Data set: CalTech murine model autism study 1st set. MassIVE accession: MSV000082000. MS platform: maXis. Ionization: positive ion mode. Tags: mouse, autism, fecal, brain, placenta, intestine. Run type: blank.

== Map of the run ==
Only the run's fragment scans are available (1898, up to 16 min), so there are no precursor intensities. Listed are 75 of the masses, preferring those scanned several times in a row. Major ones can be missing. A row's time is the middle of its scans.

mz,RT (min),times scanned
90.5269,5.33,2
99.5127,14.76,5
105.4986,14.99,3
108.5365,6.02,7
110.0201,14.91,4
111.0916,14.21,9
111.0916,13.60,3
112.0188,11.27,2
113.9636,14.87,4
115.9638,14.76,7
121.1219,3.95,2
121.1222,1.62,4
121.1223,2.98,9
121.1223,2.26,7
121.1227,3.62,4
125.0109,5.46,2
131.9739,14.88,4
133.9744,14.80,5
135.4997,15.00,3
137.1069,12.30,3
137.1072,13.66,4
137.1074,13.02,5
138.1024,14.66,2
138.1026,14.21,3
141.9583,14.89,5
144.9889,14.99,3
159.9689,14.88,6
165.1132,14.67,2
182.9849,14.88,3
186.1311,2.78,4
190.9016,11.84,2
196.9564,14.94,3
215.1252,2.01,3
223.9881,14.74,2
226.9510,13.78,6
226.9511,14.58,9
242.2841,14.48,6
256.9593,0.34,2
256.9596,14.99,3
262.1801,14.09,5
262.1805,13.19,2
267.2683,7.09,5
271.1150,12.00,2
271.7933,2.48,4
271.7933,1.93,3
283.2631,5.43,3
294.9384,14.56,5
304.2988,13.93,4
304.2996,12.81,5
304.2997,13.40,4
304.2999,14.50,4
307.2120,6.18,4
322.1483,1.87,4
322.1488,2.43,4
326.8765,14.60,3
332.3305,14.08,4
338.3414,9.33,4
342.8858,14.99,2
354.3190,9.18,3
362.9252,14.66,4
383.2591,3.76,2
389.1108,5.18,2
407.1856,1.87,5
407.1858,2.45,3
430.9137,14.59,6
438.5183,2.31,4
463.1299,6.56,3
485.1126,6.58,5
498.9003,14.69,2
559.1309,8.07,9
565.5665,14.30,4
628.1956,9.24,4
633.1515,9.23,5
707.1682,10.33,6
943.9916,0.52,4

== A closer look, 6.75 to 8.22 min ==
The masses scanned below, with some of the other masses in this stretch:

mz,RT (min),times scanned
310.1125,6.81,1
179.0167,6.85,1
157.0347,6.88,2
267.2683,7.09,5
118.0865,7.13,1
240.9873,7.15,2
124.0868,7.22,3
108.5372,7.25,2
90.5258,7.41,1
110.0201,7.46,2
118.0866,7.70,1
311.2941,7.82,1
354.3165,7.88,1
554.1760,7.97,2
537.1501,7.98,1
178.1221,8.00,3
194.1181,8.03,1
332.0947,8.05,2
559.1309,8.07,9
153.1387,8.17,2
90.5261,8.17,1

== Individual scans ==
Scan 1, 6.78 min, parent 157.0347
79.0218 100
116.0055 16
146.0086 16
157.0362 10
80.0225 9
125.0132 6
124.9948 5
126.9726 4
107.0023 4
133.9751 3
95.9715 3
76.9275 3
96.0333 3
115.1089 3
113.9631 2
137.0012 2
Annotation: Best ion formula, uncertain: C4H13O2S2+. The call may need more than this one scan.
Peak formulas, by exact mass:
- 157.0362 C4H13O2S2+ precursor
- 79.0218 C2H7OS+ loss of C2H6OS

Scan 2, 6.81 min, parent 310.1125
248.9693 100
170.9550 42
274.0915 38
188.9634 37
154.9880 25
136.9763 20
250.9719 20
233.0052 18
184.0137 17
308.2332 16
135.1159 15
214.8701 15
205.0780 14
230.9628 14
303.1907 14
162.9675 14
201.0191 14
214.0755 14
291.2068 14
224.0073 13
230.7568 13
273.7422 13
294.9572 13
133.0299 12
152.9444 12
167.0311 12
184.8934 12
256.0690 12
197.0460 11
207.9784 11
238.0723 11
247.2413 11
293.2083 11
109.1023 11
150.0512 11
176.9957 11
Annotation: Mass differences fit 2 H2O to 274.0915.

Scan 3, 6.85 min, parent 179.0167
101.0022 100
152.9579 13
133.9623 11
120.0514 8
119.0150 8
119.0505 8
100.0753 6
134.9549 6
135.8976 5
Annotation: Best ion formula, uncertain: C4H12NaO2S2+. The call may need more than this one scan.
Peak formulas, by exact mass:
- 134.9549 CH4NaO2S2+ loss of C3H8
- 101.0022 C2H6NaOS+ loss of C2H6OS

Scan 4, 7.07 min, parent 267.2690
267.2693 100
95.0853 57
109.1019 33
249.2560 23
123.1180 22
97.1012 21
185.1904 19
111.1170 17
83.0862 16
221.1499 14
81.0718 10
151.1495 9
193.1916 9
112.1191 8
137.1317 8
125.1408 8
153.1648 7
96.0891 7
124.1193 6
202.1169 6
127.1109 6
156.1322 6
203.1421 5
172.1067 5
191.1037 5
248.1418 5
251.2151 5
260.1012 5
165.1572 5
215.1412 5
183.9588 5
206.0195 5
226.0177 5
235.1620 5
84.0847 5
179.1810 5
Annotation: Ion formula C18H35O+; adduct and structure open.
Peak formulas, by exact mass:
- 267.2693 C18H35O+ precursor
- 249.2560 C18H33+ loss of H2O
- 185.1904 C12H25O+ loss of C6H10
- 137.1317 C10H17+
- 127.1109 C8H15O+
- 111.1170 C8H15+
- 109.1019 C8H13+
- 97.1012 C7H13+
- 95.0853 C7H11+
- 83.0862 C6H11+

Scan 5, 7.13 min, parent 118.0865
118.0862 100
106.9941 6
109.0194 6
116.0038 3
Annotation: Best ion formula, uncertain: C5H12NO2+.

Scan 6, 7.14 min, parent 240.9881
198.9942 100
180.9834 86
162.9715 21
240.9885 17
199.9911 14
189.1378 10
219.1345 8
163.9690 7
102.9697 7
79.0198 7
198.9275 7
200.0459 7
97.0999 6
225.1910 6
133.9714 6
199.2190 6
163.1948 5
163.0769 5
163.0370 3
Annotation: Reads as inorganic or metal-containing ion. This scan alone may not settle the call.

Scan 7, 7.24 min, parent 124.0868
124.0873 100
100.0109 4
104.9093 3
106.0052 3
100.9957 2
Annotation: Likely formula C6H9N3 ([M+H]+, ion C6H10N3+).

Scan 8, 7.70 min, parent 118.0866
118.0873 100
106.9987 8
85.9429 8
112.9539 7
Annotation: Best ion formula, uncertain: C5H12NO2+.

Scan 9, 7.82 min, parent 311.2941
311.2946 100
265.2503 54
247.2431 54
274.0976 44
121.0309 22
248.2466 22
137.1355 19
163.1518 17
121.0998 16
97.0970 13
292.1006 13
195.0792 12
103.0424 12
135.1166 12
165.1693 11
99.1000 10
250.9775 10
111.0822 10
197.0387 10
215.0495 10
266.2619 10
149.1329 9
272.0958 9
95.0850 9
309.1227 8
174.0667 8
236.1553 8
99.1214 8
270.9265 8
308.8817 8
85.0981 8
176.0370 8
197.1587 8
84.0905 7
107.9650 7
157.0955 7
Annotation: A weak lead: FA 18:1 ethyl ester, C20H38O2, [M+H]+.

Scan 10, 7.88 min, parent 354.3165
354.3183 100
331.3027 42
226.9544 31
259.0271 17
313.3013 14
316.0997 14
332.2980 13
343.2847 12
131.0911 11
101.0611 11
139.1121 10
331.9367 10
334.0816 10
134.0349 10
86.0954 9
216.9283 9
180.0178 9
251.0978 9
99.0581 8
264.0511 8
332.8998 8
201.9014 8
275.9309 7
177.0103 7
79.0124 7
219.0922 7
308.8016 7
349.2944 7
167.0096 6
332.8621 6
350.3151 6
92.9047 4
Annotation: Small ions: 139.1121 C9H15O+, 86.0954 C5H12N+. Commonly read as 86.0954 (leucine or isoleucine immonium), though other structures fit.

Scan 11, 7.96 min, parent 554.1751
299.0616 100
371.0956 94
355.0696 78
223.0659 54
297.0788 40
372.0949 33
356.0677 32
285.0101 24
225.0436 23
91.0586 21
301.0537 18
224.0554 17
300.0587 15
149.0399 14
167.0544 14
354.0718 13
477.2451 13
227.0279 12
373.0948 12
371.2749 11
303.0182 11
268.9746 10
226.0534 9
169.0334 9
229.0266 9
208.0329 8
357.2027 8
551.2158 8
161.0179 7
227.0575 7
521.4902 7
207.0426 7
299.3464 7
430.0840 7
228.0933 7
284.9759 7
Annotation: Reads as siloxane background ion. This scan alone may not settle the call.

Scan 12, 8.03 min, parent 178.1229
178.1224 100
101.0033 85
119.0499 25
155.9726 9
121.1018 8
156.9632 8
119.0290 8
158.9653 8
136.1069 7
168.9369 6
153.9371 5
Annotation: Best ion formula, uncertain: C11H16NO+. This scan alone may not settle the call.

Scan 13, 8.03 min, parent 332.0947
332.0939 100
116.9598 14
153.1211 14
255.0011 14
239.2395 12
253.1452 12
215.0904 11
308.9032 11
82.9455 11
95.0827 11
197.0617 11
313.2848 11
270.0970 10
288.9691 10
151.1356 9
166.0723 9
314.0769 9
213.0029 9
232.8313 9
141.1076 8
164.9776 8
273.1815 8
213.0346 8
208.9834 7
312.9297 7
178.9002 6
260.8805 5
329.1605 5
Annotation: Best ion formula, uncertain: C11H19NNaO9+. This scan alone may not settle the call.

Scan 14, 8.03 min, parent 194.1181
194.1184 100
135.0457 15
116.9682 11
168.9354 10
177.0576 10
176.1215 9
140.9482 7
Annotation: Best ion formula, uncertain: C11H16NO2+. This scan alone may not settle the call.

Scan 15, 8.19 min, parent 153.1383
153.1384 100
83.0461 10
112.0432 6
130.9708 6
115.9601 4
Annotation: Best ion formula, uncertain: C9H17N2+.

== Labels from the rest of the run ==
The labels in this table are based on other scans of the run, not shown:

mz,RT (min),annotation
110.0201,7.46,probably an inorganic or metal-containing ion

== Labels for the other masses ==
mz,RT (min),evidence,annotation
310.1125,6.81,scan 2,no label
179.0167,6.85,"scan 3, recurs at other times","tentatively C4H12NaO2S2+ (perhaps background, or a peak's tail)"
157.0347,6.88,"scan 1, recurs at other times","tentatively C4H13O2S2+ (perhaps background, or a peak's tail)"
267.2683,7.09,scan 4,C18H35O+
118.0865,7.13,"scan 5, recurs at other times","tentatively C5H12NO2+ (perhaps background, or a peak's tail)"
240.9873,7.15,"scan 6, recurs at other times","probably an inorganic or metal-containing ion (perhaps background, or a peak's tail)"
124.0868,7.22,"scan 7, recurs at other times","probably C6H9N3 [M+H]+ (perhaps background, or a peak's tail)"
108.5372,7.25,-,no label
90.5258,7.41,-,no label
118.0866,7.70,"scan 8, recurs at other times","tentatively C5H12NO2+ (perhaps background, or a peak's tail)"
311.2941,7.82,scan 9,"tentatively FA 18:1 ethyl ester, C20H38O2 [M+H]+"
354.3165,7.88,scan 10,no label
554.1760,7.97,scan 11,probably a siloxane background ion
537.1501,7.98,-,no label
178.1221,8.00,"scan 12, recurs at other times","tentatively C11H16NO+ (perhaps background, or a peak's tail)"
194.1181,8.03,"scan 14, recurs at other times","tentatively C11H16NO2+ (perhaps background, or a peak's tail)"
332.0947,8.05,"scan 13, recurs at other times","tentatively C11H19NNaO9+ (perhaps background, or a peak's tail)"
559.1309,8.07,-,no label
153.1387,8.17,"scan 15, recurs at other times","tentatively C9H17N2+ (perhaps background, or a peak's tail)"
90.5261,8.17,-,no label